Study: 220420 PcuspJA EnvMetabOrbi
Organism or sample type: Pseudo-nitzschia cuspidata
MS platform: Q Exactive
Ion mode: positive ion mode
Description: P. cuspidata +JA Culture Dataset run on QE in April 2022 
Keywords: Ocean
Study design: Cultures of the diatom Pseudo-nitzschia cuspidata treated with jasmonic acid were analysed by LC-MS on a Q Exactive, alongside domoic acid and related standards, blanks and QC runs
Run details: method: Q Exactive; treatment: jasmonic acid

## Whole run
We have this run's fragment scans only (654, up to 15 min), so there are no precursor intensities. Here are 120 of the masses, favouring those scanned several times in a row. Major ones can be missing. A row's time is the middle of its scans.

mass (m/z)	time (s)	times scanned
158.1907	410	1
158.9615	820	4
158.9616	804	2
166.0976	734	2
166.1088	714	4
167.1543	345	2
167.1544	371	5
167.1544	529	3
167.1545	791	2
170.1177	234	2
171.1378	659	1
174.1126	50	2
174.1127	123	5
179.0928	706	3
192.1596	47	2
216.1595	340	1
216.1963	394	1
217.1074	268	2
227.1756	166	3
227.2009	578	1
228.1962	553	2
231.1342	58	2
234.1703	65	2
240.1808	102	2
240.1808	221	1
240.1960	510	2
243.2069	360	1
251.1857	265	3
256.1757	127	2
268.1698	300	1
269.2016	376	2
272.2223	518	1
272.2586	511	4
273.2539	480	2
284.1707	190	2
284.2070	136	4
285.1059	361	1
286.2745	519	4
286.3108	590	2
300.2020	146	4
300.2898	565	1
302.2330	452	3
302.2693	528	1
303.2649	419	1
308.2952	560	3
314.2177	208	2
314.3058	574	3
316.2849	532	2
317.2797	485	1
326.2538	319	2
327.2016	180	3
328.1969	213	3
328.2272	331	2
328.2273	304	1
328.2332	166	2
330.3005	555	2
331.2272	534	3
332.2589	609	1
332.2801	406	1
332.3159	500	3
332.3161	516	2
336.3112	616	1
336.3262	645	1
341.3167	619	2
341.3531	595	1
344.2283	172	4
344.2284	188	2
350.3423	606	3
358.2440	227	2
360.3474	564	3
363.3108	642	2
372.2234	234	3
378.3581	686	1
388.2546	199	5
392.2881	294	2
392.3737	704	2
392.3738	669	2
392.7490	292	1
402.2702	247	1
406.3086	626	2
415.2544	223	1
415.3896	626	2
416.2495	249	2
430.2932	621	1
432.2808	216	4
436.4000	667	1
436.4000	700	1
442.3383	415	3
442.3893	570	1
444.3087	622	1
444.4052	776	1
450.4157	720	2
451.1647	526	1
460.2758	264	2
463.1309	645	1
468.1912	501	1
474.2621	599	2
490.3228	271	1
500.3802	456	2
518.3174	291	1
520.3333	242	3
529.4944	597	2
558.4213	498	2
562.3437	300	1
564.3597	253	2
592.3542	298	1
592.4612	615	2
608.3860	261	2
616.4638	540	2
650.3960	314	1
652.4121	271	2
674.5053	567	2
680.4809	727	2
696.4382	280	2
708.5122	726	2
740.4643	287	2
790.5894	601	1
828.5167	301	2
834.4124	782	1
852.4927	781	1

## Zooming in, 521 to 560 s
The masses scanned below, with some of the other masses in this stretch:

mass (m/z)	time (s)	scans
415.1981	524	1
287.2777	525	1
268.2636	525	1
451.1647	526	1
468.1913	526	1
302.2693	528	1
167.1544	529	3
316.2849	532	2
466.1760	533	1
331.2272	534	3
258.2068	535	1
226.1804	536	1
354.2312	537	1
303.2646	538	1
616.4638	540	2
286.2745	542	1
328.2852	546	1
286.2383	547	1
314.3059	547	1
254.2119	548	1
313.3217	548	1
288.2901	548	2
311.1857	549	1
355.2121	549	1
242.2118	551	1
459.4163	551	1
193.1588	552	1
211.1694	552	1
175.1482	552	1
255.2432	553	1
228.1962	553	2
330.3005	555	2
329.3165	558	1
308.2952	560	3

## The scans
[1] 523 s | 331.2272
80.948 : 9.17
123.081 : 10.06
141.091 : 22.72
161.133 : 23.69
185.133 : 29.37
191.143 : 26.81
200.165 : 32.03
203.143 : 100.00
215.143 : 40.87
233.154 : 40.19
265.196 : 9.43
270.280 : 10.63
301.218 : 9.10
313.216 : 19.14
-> Composition C21H31O3+; not identified further. Confidence 0.99.
Annotated peaks:
  123.081 = C8H11O+
  141.091 = C8H13O2+
  161.133 = C12H17+
  185.133 = C14H17+
  191.143 = C13H19O+
  203.143 = C14H19O+
  215.143 = C15H19O+
  233.154 = C15H21O2+
  265.196 = C20H25+
  313.216 = C21H29O2+

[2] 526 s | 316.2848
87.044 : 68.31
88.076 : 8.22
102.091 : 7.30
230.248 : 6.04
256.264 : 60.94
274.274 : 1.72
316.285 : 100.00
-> Tentatively 2-[dodecyl(2-hydroxyethyl)amino]ethyl acetate, CCCCCCCCCCCCN(CCO)CCOC(C)=O or a related isomer (C18H37NO3, [M+H]+). Confidence 0.59.
Annotated peaks:
  87.044 = C4H7O2+
  88.076 = C4H10NO+
  102.091 = C5H12NO+
  230.248 = C14H32NO+
  256.264 = C16H34NO+
  316.285 = C18H38NO3+ (precursor)

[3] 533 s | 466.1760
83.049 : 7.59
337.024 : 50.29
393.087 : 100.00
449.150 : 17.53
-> Losses from the precursor: NH3 to 449.150. Small ions: 83.049 C5H7O+. Tentative formulas, best first: C19H34NO8P2+, score 0.22.

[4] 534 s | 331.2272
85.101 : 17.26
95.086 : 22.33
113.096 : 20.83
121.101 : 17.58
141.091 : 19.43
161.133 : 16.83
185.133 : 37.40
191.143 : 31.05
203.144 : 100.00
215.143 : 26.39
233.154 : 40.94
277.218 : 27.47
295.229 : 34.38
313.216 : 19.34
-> Composition C21H31O3+; not identified further. Confidence 0.99.
Annotated peaks:
  85.101 = C6H13+
  95.086 = C7H11+
  113.096 = C7H13O+
  121.101 = C9H13+
  141.091 = C8H13O2+
  161.133 = C12H17+
  185.133 = C14H17+
  191.143 = C13H19O+
  203.144 = C14H19O+
  215.143 = C15H19O+
  233.154 = C15H21O2+
  313.216 = C21H29O2+

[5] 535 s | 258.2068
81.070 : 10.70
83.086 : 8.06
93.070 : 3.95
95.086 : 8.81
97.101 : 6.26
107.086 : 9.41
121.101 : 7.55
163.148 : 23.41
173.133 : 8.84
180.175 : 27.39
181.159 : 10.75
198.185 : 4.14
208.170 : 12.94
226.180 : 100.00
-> Composition C14H28NO3+; not identified further. Confidence 1.00. Class: Fatty Acyls.
Annotated peaks:
  81.070 = C6H9+
  83.086 = C6H11+
  95.086 = C7H11+
  97.101 = C7H13+
  107.086 = C8H11+
  121.101 = C9H13+
  163.148 = C12H19+
  173.133 = C13H17+
  180.175 = C12H22N+
  181.159 = C12H21O+
  198.185 = C12H24NO+
  208.170 = C13H22NO+
  226.180 = C13H24NO2+

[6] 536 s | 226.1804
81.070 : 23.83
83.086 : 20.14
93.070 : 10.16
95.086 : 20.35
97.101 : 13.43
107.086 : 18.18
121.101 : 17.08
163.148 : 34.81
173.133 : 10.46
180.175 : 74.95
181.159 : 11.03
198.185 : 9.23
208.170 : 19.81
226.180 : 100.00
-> Level 3: related to the [M+H-H2O]+ ion of Brassylic acid, O=C(O)CCCCCCCCCCCC(=O)O, with +HN -O (-0.9840 Da). Ion formula C13H24NO2+. Suggests O replaced by NH (such as acid to amide). Treat the relationship as a lead only.
Annotated peaks:
  81.070 = C6H9+
  83.086 = C6H11+
  93.070 = C7H9+
  95.086 = C7H11+
  97.101 = C7H13+
  107.086 = C8H11+
  121.101 = C9H13+
  163.148 = C12H19+
  173.133 = C13H17+
  180.175 = C12H22N+
  181.159 = C12H21O+
  208.170 = C13H22NO+
  226.180 = C13H24NO2+ (precursor)

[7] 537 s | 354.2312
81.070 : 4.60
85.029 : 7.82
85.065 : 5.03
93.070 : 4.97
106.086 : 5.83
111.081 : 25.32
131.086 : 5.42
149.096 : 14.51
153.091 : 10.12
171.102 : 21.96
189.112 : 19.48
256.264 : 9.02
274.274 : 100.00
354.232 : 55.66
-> Losses from the precursor: SO3 to 274.274. Small ions: 149.096 C10H13O+, 131.086 C10H11+, 111.081 C7H11O+, 106.086 C4H12NO2+, 85.065 C5H9O+, 85.029 C4H5O2+. Tentative formulas, best first: C16H36NO5S+, score 0.25.

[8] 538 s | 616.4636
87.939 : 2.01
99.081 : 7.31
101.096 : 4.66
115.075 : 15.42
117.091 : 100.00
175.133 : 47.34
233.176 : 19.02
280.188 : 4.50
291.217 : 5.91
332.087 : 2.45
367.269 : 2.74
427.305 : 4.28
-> PPG (10), CC(O)COC(C)COC(C)COC(C)COC(C)COC(C)COC(C)COC(C)COC(C)COC(C)CO or a close isomer (C30H62O11, [M+NH4]+). Confidence 0.94. Class: Organooxygen compounds.
Chance of each structure for C30H62O11 [M+NH4]+:
  PPG (10), CC(O)COC(C)COC(C)COC(C)COC(C)COC(C)COC(C)COC(C)COC(C)COC(C)CO, p=47%
  CC(O)COC(C)COC(C)COC(C)COC(C)COCC(C)OCC(C)OCC(C)OCC(C)OCC(C)O, p=10%
  other, p=43%
Annotated peaks:
  99.081 = C6H11O+
  101.096 = C6H13O+
  115.075 = C6H11O2+
  117.091 = C6H13O2+
  175.133 = C9H19O3+
  233.176 = C12H25O4+
  291.217 = C15H31O5+

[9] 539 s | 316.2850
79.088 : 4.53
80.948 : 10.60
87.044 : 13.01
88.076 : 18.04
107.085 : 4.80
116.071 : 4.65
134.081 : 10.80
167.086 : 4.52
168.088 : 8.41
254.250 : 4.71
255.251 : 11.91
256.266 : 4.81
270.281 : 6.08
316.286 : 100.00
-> Ion C18H38NO3+, likely [M+H]+ of C18H37NO3; structure open.

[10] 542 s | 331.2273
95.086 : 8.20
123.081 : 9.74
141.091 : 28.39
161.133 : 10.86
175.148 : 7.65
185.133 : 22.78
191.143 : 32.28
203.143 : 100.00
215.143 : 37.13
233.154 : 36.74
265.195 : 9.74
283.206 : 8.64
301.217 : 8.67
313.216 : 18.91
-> Composition C21H31O3+; not identified further. Confidence 0.99.
Annotated peaks:
  95.086 = C7H11+
  123.081 = C8H11O+
  141.091 = C8H13O2+
  161.133 = C12H17+
  175.148 = C13H19+
  185.133 = C14H17+
  191.143 = C13H19O+
  203.143 = C14H19O+
  215.143 = C15H19O+
  233.154 = C15H21O2+
  265.195 = C20H25+
  283.206 = C20H27O+
  301.217 = C20H29O2+
  313.216 = C21H29O2+

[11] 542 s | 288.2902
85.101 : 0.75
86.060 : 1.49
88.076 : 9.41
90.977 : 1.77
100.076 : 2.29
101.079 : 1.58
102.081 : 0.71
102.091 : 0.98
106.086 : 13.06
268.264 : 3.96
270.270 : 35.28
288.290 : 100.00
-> Tentative composition C17H38NO2+.

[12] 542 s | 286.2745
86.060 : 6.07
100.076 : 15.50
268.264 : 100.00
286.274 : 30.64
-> Ion C17H36NO2+, likely [M+H]+ of C17H35NO2; structure open. Confidence 0.89.
Annotated peaks:
  86.060 = C4H8NO+
  100.076 = C5H10NO+
  268.264 = C17H34NO+
  286.274 = C17H36NO2+ (precursor)

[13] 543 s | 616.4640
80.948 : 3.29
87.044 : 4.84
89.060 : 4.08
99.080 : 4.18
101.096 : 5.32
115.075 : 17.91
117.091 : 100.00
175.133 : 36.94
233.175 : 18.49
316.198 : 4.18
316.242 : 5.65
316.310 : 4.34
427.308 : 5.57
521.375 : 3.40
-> PPG (10), CC(O)COC(C)COC(C)COC(C)COC(C)COC(C)COC(C)COC(C)COC(C)COC(C)CO or a close isomer (C30H62O11, [M+NH4]+). Confidence 0.92. Class: Organooxygen compounds.
Chance of each structure for C30H62O11 [M+NH4]+:
  PPG (10), CC(O)COC(C)COC(C)COC(C)COC(C)COC(C)COC(C)COC(C)COC(C)COC(C)CO, p=47%
  CC(O)COC(C)COC(C)COC(C)COC(C)COCC(C)OCC(C)OCC(C)OCC(C)OCC(C)O, p=10%
  other, p=43%
Annotated peaks:
  87.044 = C4H7O2+
  89.060 = C4H9O2+
  99.080 = C6H11O+
  101.096 = C6H13O+
  115.075 = C6H11O2+
  117.091 = C6H13O2+
  175.133 = C9H19O3+
  233.175 = C12H25O4+

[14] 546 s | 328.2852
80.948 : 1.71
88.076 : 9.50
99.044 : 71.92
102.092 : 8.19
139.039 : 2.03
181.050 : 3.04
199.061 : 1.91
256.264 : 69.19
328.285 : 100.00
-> Tentative composition C19H38NO3+. Confidence 0.81.
Annotated peaks:
  88.076 = C4H10NO+
  99.044 = C5H7O2+
  102.092 = C5H12NO+
  256.264 = C16H34NO+
  328.285 = C19H38NO3+ (precursor)

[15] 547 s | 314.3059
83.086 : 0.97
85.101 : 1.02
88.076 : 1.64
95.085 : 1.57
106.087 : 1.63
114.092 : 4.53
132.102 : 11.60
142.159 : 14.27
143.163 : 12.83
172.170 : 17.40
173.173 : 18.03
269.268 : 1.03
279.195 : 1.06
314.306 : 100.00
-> Tentative composition C19H40NO2+. Confidence 0.88.
Annotated peaks:
  83.086 = C6H11+
  85.101 = C6H13+
  88.076 = C4H10NO+
  95.085 = C7H11+
  106.087 = C4H12NO2+
  114.092 = C6H12NO+
  132.102 = C6H14NO2+
  142.159 = C9H20N+
  172.170 = C10H22NO+
  314.306 = C19H40NO2+ (precursor)

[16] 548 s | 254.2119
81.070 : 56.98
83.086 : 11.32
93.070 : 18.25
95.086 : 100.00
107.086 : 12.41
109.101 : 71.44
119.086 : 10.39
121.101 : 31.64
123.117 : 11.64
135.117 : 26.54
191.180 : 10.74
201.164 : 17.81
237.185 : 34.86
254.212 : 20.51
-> Composition C15H28NO2+; not identified further. Confidence 0.97.
Annotated peaks:
  81.070 = C6H9+
  83.086 = C6H11+
  93.070 = C7H9+
  95.086 = C7H11+
  107.086 = C8H11+
  109.101 = C8H13+
  119.086 = C9H11+
  121.101 = C9H13+
  123.117 = C9H15+
  135.117 = C10H15+
  191.180 = C14H23+
  201.164 = C15H21+
  237.185 = C15H25O2+
  254.212 = C15H28NO2+ (precursor)

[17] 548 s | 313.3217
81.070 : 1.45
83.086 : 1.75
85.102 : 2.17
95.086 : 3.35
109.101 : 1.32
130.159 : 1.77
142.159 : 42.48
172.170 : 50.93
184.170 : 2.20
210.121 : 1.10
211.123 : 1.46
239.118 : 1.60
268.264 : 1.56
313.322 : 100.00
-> Ion C19H41N2O+, likely [M+H]+ of C19H40N2O; structure open. Confidence 0.98. Class: Carboxylic acids and derivatives.
Chance of each structure for C19H40N2O [M+H]+:
  CCCCCCCCNCCC(=O)NCCCCCCCC (in silico), p=10%
  other, p=90%
Annotated peaks:
  85.102 = C6H13+
  95.086 = C7H11+
  142.159 = C9H20N+
  172.170 = C10H22NO+
  184.170 = C11H22NO+
  313.322 = C19H41N2O+ (precursor)

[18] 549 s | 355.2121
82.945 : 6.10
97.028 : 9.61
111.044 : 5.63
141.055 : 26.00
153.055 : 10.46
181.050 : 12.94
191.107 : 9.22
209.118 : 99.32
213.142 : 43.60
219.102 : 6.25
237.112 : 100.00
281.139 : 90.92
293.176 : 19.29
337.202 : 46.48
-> Tentative composition C19H31O6+. Confidence 0.60.
Annotated peaks:
  97.028 = C5H5O2+
  111.044 = C6H7O2+
  141.055 = C7H9O3+
  153.055 = C8H9O3+
  181.050 = C9H9O4+
  191.107 = C12H15O2+
  209.118 = C12H17O3+
  237.112 = C13H17O4+
  281.139 = C15H21O5+
  293.176 = C17H25O4+
  337.202 = C19H29O5+

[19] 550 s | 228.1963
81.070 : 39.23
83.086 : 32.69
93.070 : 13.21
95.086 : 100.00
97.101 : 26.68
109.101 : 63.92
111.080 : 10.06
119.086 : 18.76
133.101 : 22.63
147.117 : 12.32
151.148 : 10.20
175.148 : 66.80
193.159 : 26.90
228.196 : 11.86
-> Composition C13H26NO2+; not identified further. Confidence 1.00.
Annotated peaks:
  81.070 = C6H9+
  83.086 = C6H11+
  93.070 = C7H9+
  95.086 = C7H11+
  97.101 = C7H13+
  109.101 = C8H13+
  111.080 = C7H11O+
  119.086 = C9H11+
  133.101 = C10H13+
  147.117 = C11H15+
  151.148 = C11H19+
  175.148 = C13H19+
  193.159 = C13H21O+
  228.196 = C13H26NO2+ (precursor)

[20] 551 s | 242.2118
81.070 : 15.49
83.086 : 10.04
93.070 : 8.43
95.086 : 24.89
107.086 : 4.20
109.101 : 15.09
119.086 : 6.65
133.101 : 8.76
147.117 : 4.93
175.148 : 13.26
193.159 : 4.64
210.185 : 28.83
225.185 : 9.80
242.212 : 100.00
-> Composition C14H28NO2+; not identified further. Confidence 1.00.
Annotated peaks:
  81.070 = C6H9+
  83.086 = C6H11+
  93.070 = C7H9+
  95.086 = C7H11+
  107.086 = C8H11+
  109.101 = C8H13+
  119.086 = C9H11+
  133.101 = C10H13+
  147.117 = C11H15+
  175.148 = C13H19+
  193.159 = C13H21O+
  210.185 = C13H24NO+
  225.185 = C14H25O2+
  242.212 = C14H28NO2+ (precursor)

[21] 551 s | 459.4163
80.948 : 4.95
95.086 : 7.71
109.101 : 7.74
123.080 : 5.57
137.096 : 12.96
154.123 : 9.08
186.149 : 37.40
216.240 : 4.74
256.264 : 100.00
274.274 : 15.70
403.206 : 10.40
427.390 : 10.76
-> Tentative composition C26H55N2O4+. Confidence 0.83.
Annotated peaks:
  95.086 = C7H11+
  109.101 = C8H13+
  123.080 = C8H11O+
  137.096 = C9H13O+
  154.123 = C9H16NO+
  186.149 = C10H20NO2+
  256.264 = C16H34NO+
  274.274 = C16H36NO2+
  427.390 = C25H51N2O3+

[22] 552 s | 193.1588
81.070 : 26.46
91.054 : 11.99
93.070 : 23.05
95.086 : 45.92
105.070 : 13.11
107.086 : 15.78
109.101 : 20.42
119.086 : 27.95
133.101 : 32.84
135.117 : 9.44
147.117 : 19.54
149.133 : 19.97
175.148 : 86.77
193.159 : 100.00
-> Composition C13H21O+; not identified further. Possibly formed in the source. Confidence 1.00.
Annotated peaks:
  81.070 = C6H9+
  91.054 = C7H7+
  93.070 = C7H9+
  95.086 = C7H11+
  105.070 = C8H9+
  107.086 = C8H11+
  109.101 = C8H13+
  119.086 = C9H11+
  133.101 = C10H13+
  135.117 = C10H15+
  147.117 = C11H15+
  149.133 = C11H17+
  175.148 = C13H19+
  193.159 = C13H21O+ (precursor)

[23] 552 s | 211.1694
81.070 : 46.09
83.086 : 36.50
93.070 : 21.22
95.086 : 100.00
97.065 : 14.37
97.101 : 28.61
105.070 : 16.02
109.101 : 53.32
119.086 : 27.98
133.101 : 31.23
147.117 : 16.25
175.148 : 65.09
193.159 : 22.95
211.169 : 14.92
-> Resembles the [M+H-H2O]+ spectrum of 3-hydroxylauric acid (CCCCCCCCCC(O)CC(=O)O, m/z 199.1693); the precursor differs by +C. Ion formula C13H23O2+. Treat the relationship as a lead only.
Annotated peaks:
  81.070 = C6H9+
  83.086 = C6H11+
  93.070 = C7H9+
  95.086 = C7H11+
  97.065 = C6H9O+
  97.101 = C7H13+
  105.070 = C8H9+
  109.101 = C8H13+
  133.101 = C10H13+
  147.117 = C11H15+
  175.148 = C13H19+
  193.159 = C13H21O+
  211.169 = C13H23O2+ (precursor)

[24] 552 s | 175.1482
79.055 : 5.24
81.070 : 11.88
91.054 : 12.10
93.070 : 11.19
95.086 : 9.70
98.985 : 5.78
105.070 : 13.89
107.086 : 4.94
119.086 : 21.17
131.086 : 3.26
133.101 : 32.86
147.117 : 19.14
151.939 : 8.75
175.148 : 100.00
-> Composition C13H19+; not identified further. Confidence 1.00.
Annotated peaks:
  79.055 = C6H7+
  81.070 = C6H9+
  91.054 = C7H7+
  93.070 = C7H9+
  95.086 = C7H11+
  105.070 = C8H9+
  107.086 = C8H11+
  119.086 = C9H11+
  131.086 = C10H11+
  133.101 = C10H13+
  147.117 = C11H15+
  175.148 = C13H19+ (precursor)

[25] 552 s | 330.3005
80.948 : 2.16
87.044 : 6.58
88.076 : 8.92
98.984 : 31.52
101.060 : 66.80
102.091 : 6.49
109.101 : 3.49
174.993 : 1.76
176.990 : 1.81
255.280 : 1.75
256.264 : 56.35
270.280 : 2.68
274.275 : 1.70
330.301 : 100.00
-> Tentative composition C19H40NO3+. Confidence 0.81.
Annotated peaks:
  87.044 = C4H7O2+
  88.076 = C4H10NO+
  101.060 = C5H9O2+
  102.091 = C5H12NO+
  109.101 = C8H13+
  256.264 = C16H34NO+
  270.280 = C17H36NO+
  330.301 = C19H40NO3+ (precursor)

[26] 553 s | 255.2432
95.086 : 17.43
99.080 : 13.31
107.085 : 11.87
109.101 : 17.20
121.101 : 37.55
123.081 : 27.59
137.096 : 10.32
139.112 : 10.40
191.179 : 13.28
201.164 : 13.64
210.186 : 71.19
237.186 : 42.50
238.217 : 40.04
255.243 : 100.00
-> Tentative composition C15H31N2O+. This spectrum alone may not be enough to confirm it. Confidence 0.69.
Annotated peaks:
  95.086 = C7H11+
  99.080 = C6H11O+
  107.085 = C8H11+
  109.101 = C8H13+
  121.101 = C9H13+
  123.081 = C8H11O+
  137.096 = C9H13O+
  139.112 = C9H15O+
  191.179 = C14H23+
  210.186 = C13H24NO+
  238.217 = C15H28NO+
  255.243 = C15H31N2O+ (precursor)

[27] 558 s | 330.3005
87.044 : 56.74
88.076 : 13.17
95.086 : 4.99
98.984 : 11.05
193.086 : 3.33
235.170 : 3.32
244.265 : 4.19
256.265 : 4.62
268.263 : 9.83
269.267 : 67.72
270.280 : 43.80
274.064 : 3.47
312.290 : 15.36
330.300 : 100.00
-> Tentative composition C19H40NO3+. Confidence 0.68.
Chance of each structure for C19H40NO3 [M]+:
  CCCCCCCCCCCC[N+](C)(CCO)CCOC(C)=O (in silico), p=10%
  other, p=90%
Annotated peaks:
  87.044 = C4H7O2+
  88.076 = C4H10NO+
  95.086 = C7H11+
  270.280 = C17H36NO+
  312.290 = C19H38NO2+
  330.300 = C19H40NO3+ (precursor)

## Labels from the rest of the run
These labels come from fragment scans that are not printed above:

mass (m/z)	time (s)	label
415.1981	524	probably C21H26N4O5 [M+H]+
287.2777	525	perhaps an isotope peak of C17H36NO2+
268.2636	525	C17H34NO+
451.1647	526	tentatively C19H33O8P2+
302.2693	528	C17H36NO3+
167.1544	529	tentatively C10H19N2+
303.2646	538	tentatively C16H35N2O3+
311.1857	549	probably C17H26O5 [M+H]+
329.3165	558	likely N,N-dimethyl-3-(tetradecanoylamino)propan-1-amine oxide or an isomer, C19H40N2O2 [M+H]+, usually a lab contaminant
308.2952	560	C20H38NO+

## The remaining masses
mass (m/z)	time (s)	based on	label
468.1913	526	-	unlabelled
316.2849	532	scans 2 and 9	tentatively 2-[dodecyl(2-hydroxyethyl)amino]ethyl acetate or an isomer, C18H37NO3 [M+H]+, usually a lab contaminant
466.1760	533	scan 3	unlabelled
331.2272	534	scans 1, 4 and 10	C21H31O3+
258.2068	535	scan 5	C14H28NO3+
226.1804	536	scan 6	C13H24NO2+
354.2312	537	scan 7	unlabelled
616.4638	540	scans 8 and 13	PPG (10) or an isomer, C30H62O11 [M+NH4]+, usually a lab contaminant
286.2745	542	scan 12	probably C17H35NO2 [M+H]+
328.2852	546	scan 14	tentatively C19H38NO3+
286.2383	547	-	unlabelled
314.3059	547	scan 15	tentatively C19H40NO2+
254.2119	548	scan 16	C15H28NO2+
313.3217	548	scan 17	probably C19H40N2O [M+H]+
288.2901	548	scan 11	tentatively C17H38NO2+
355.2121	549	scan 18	tentatively C19H31O6+
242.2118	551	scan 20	C14H28NO2+
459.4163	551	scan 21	tentatively C26H55N2O4+
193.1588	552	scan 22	C13H21O+
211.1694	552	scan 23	C13H23O2+
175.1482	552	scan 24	C13H19+
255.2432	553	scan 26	tentatively C15H31N2O+
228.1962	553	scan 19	C13H26NO2+
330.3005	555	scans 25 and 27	tentatively C19H40NO3+